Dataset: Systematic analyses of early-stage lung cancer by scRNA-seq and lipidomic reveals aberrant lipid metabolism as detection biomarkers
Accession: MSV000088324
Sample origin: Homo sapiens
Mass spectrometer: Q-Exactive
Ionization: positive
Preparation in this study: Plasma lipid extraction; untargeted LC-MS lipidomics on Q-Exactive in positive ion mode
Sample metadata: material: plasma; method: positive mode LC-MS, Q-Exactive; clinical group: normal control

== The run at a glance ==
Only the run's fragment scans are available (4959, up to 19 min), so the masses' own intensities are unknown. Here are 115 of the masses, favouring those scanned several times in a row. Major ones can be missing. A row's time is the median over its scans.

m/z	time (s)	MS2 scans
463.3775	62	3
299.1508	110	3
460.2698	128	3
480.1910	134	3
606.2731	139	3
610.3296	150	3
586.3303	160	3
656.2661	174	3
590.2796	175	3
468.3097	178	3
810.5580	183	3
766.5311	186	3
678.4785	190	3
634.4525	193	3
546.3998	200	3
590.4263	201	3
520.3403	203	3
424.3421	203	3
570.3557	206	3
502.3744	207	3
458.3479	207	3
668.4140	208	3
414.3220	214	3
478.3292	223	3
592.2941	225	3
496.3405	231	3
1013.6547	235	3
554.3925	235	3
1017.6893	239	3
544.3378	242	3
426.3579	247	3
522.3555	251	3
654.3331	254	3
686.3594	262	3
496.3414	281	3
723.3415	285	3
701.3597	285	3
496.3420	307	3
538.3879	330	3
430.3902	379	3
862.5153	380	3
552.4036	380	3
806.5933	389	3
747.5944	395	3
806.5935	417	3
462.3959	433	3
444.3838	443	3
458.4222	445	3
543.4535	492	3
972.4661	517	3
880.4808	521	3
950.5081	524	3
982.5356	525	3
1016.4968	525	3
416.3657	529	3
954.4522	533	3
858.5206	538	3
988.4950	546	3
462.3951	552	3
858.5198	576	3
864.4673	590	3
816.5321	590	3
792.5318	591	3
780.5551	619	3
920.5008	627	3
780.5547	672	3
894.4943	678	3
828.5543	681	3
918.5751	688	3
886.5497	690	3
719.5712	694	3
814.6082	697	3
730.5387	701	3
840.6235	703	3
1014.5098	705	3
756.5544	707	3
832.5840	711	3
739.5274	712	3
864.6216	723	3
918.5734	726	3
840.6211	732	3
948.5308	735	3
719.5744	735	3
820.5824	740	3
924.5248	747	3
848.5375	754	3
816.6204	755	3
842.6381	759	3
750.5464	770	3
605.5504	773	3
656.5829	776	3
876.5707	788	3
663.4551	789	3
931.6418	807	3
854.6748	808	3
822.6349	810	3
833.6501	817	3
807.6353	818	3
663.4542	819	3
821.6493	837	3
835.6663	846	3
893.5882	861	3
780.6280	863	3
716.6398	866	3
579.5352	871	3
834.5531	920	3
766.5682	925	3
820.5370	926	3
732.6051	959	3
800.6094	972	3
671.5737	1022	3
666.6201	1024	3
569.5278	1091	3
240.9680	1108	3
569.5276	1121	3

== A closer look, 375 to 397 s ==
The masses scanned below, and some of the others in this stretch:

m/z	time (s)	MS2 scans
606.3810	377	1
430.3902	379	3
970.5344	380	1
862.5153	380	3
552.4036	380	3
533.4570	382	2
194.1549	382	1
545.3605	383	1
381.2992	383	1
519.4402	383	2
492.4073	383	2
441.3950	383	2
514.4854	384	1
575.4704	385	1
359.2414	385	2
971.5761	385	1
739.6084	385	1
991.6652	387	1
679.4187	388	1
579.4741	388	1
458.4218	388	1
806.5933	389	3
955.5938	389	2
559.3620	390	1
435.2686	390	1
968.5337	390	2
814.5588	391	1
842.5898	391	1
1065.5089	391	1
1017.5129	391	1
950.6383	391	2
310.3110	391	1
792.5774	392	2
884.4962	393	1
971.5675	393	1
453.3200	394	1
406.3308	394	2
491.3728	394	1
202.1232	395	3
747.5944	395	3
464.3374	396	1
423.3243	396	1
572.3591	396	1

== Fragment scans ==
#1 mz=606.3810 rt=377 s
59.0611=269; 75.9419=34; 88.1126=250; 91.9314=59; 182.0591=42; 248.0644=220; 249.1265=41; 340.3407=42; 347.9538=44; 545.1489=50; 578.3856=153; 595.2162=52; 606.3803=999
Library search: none. No confident formula. Losses from the precursor: CO to 578.3856. Fragments with one fitting formula: 88.1126 C5H14N+, 59.0611 C2H7N2+.

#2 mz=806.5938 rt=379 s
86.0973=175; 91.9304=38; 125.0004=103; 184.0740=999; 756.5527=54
A weak lead: PC 35:1;O2, C43H84NO10P, [M+H]+. Estimated probability 0.57.
Peak formulas, by exact mass:
  86.0973 = C5H12N+
  125.0004 = C2H6O4P+
  184.0740 = C5H15NO4P+
  756.5527 = C42H79NO8P+

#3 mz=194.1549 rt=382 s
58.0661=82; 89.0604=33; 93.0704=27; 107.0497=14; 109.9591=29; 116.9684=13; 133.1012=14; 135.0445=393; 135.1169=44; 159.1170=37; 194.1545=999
Ion C12H20NO+, likely [M+H]+ of C12H19NO; structure open.

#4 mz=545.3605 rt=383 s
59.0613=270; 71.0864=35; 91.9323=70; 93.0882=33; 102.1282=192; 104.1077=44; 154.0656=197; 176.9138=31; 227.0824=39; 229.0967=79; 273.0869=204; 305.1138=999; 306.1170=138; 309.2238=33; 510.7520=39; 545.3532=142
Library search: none. Formula candidates: C31H49N2O6+ 0.16. Fragments with one fitting formula: 102.1282 C6H16N+, 59.0613 C2H7N2+.

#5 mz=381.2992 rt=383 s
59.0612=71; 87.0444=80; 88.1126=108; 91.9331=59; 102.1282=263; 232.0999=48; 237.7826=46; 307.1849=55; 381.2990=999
Best ion formula, uncertain: C21H42NaO4+. This scan alone may not settle the call.

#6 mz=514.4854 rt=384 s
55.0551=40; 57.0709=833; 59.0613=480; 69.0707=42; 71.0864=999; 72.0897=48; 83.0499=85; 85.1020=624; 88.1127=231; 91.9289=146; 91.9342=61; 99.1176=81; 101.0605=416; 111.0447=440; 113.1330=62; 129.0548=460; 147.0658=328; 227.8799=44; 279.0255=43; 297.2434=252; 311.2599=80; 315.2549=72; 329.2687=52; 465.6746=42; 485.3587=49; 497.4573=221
Composition C31H64NO4+; not identified further. Estimated probability 1.00. Class: Fatty Acyls.
Peak formulas, by exact mass:
  55.0551 = C4H7+
  57.0709 = C4H9+
  69.0707 = C5H9+
  71.0864 = C5H11+
  83.0499 = C5H7O+
  85.1020 = C6H13+
  99.1176 = C7H15+
  101.0605 = C5H9O2+
  111.0447 = C6H7O2+
  113.1330 = C8H17+
  129.0548 = C6H9O3+
  147.0658 = C6H11O4+
  315.2549 = C18H35O4+
  329.2687 = C19H37O4+
  497.4573 = C31H61O4+ loss of NH3

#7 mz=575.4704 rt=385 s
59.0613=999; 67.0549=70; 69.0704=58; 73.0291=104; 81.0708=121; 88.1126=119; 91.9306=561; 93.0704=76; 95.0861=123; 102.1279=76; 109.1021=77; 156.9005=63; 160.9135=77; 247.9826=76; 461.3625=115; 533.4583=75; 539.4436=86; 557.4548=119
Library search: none. No confident formula. Fragments with one fitting formula: 109.1021 C8H13+, 102.1279 C6H16N+, 95.0861 C7H11+, 93.0704 C7H9+, 88.1126 C5H14N+, 81.0708 C6H9+, 73.0291 C3H5O2+, 69.0704 C5H9+, 67.0549 C5H7+, 59.0613 C2H7N2+.

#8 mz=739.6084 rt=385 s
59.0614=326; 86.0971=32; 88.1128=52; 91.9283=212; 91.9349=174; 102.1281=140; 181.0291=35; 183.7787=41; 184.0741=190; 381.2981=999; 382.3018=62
Best ion formula, uncertain: C42H84NaO8+. Estimated probability 0.88.
Peak formulas, by exact mass:
  381.2981 = C21H42NaO4+

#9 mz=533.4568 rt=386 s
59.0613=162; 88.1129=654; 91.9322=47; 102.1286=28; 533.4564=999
Composition C32H62NaO4+; not identified further. Another ion of the same compound would help confirm this.

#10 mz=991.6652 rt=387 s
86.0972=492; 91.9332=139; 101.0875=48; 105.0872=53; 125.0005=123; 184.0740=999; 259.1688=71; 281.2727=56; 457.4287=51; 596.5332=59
Probably LPC 16:0 or its isomer PC O-16:0, C24H50NO7P, as [2M+H]+. Another ion of the same compound would help confirm this. Estimated probability 0.71.
Peak formulas, by exact mass:
  86.0972 = C5H12N+
  125.0005 = C2H6O4P+
  184.0740 = C5H15NO4P+

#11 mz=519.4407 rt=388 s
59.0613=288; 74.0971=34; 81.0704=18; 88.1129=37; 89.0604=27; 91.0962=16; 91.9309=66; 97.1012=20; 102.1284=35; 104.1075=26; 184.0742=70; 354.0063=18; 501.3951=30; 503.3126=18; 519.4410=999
Composition C31H60NaO4+; not identified further. Another ion of the same compound would help confirm this.

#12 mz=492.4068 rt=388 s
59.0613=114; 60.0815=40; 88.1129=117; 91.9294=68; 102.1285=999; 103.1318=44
Best ion formula, uncertain: C30H54NO4+. Estimated probability 0.65.
Peak formulas, by exact mass:
  60.0815 = C3H10N+
  88.1129 = C5H14N+
  102.1285 = C6H16N+

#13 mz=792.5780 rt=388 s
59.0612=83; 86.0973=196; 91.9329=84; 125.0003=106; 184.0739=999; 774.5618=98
Lipid PC 34:1;O2 (C42H82NO10P, [M+H]+); chains and positions are not fixed. Estimated probability 0.93.
Peak formulas, by exact mass:
  86.0973 = C5H12N+
  125.0003 = C2H6O4P+
  184.0739 = C5H15NO4P+

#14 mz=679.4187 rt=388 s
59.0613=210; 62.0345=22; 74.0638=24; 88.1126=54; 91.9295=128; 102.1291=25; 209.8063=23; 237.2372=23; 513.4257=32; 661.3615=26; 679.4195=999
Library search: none. No confident formula. Fragments with one fitting formula: 102.1291 C6H16N+, 88.1126 C5H14N+, 59.0613 C2H7N2+.

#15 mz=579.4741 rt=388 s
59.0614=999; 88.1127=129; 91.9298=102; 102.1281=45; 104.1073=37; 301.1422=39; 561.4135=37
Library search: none. Formula candidates: C34H63N2O5+ 0.30. Fragments with one fitting formula: 88.1127 C5H14N+, 59.0614 C2H7N2+.

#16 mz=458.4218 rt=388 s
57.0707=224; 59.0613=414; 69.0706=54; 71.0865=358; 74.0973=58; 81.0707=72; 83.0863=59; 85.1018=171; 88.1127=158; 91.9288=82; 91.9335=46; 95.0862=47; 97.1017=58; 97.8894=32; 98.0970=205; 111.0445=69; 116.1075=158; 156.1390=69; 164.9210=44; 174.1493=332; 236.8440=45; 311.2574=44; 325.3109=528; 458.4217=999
Best ion formula, uncertain: C27H56NO4+. Estimated probability 0.53.
Peak formulas, by exact mass:
  57.0707 = C4H9+
  69.0706 = C5H9+
  71.0865 = C5H11+
  74.0973 = C4H12N+
  81.0707 = C6H9+
  83.0863 = C6H11+
  85.1018 = C6H13+
  88.1127 = C5H14N+
  95.0862 = C7H11+
  97.1017 = C7H13+
  98.0970 = C6H12N+
  111.0445 = C6H7O2+
  116.1075 = C6H14NO+
  156.1390 = C9H18NO+
  174.1493 = C9H20NO2+
  325.3109 = C21H41O2+
  458.4217 = C27H56NO4+ (precursor)

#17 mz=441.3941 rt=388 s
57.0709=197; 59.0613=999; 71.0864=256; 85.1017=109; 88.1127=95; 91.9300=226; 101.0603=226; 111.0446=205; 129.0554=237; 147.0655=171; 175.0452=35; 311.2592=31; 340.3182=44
Ion C27H53O4+, likely [M+H]+ of C27H52O4; structure open. Estimated probability 0.89. Class: Fatty Acyls.
Chance of each structure for C27H52O4 [M+H]+:
  CCCCCCCCCCCCCOC(=O)CCCCC(=O)OCCCCCCCC (in silico) (0.14)
  not listed (0.86)
Peak formulas, by exact mass:
  57.0709 = C4H9+
  71.0864 = C5H11+
  85.1017 = C6H13+
  101.0603 = C5H9O2+
  111.0446 = C6H7O2+
  129.0554 = C6H9O3+
  147.0655 = C6H11O4+

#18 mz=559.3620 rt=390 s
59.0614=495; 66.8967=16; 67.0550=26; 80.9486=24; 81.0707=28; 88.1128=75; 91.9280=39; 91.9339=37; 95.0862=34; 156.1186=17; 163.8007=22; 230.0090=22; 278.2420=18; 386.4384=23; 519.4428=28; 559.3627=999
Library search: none. No confident formula. Fragments with one fitting formula: 95.0862 C7H11+, 88.1128 C5H14N+, 81.0707 C6H9+, 67.0550 C5H7+, 59.0614 C2H7N2+.

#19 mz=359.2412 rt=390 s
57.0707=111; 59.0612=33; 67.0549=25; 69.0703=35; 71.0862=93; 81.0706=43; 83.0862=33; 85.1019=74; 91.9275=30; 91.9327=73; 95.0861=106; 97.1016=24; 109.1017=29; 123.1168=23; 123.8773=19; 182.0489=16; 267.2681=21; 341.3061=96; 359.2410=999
Ion C17H36NaO6+, likely [M+Na]+ of C17H36O6; structure open. Estimated probability 0.88. Class: Organooxygen compounds. Another ion of the same compound would help confirm this.
Peak formulas, by exact mass:
  57.0707 = C4H9+
  67.0549 = C5H7+
  69.0703 = C5H9+
  71.0862 = C5H11+
  81.0706 = C6H9+
  83.0862 = C6H11+
  85.1019 = C6H13+
  95.0861 = C7H11+
  97.1016 = C7H13+
  109.1017 = C8H13+
  123.1168 = C9H15+
  359.2410 = C17H36NaO6+ (precursor)

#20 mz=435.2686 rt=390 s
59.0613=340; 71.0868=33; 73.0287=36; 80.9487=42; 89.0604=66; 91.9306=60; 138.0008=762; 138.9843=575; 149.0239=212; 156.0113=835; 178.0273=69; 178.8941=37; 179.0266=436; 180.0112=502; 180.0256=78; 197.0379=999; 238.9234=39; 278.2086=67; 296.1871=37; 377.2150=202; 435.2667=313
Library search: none. Formula candidates: C24H39N2O3S+ 0.14. Fragments with one fitting formula: 89.0604 C4H9O2+, 59.0613 C2H7N2+.

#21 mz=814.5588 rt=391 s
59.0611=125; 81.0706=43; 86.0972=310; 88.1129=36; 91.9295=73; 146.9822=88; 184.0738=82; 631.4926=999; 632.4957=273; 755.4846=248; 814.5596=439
Elutes with scan 13, and the two masses fit one molecule, C42H82NO10P, as [M+H]+ there and [M+Na]+ here. Probably PC 34:1;O2, C42H82NO10P, as [M+Na]+. Estimated probability 0.79.
Peak formulas, by exact mass:
  81.0706 = C6H9+
  86.0972 = C5H12N+
  146.9822 = C2H5NaO4P+
  755.4846 = C39H73NaO10P+ loss of C3H9N
  814.5596 = C42H82NNaO10P+ (precursor)

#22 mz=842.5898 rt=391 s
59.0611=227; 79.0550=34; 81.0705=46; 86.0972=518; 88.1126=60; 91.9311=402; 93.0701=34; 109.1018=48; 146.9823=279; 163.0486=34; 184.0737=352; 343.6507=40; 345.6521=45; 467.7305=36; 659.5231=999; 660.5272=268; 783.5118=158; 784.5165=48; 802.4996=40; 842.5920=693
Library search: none. No confident formula. Fragments with one fitting formula: 88.1126 C5H14N+, 86.0972 C5H12N+, 59.0611 C2H7N2+.

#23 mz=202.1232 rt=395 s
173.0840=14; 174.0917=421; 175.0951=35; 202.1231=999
Composition C13H16NO+; not identified further. Estimated probability 1.00.
Peak formulas, by exact mass:
  174.0917 = C11H12NO+ loss of C2H4
  202.1231 = C13H16NO+ (precursor)

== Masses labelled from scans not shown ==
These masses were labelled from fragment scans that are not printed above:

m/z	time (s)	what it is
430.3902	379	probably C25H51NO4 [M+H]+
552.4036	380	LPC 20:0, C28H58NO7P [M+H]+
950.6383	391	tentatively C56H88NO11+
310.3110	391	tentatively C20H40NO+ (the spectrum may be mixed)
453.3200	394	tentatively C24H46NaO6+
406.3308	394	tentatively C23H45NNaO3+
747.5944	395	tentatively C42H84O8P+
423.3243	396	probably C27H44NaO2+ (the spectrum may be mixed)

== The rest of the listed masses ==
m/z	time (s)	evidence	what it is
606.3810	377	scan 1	unlabelled
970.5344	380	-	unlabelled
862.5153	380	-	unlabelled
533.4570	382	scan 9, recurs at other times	probably C32H62NaO4+ (perhaps background, or a peak's tail)
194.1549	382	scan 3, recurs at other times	probably C12H19NO [M+H]+ (perhaps background, or a peak's tail)
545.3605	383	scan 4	unlabelled
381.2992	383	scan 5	tentatively C21H42NaO4+
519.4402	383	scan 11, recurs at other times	probably C31H60NaO4+ (perhaps background, or a peak's tail)
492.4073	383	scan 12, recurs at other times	tentatively C30H54NO4+ (perhaps background, or a peak's tail)
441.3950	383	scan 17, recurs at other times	probably C27H52O4 [M+H]+ (perhaps background, or a peak's tail)
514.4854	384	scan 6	C31H64NO4+
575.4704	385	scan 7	unlabelled
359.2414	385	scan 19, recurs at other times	probably C17H36O6 [M+Na]+ (perhaps background, or a peak's tail)
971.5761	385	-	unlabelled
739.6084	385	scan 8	tentatively C42H84NaO8+
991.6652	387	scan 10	likely LPC 16:0 or its isomer PC O-16:0, C24H50NO7P [2M+H]+, often an added standard
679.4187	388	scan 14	unlabelled
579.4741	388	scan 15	unlabelled
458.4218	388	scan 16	tentatively C27H56NO4+
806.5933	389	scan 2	tentatively PC 35:1;O2, C43H84NO10P [M+H]+
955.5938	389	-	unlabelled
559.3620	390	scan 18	unlabelled
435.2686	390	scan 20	unlabelled
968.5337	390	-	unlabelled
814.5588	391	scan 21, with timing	probably [M+Na]+ of the molecule that gives 792.5774 (PC 34:1;O2)
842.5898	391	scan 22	unlabelled
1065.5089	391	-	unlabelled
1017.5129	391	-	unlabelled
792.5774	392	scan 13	PC 34:1;O2, C42H82NO10P [M+H]+
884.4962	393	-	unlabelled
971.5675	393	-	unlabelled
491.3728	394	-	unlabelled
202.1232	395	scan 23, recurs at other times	C13H16NO+ (perhaps background, or a peak's tail)
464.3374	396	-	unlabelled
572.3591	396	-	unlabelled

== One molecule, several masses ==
- At 392 s, 2 masses probably come from one molecule, PC 34:1;O2 (C42H82NO10P): 792.5774 [M+H]+ and 814.5588 [M+Na]+.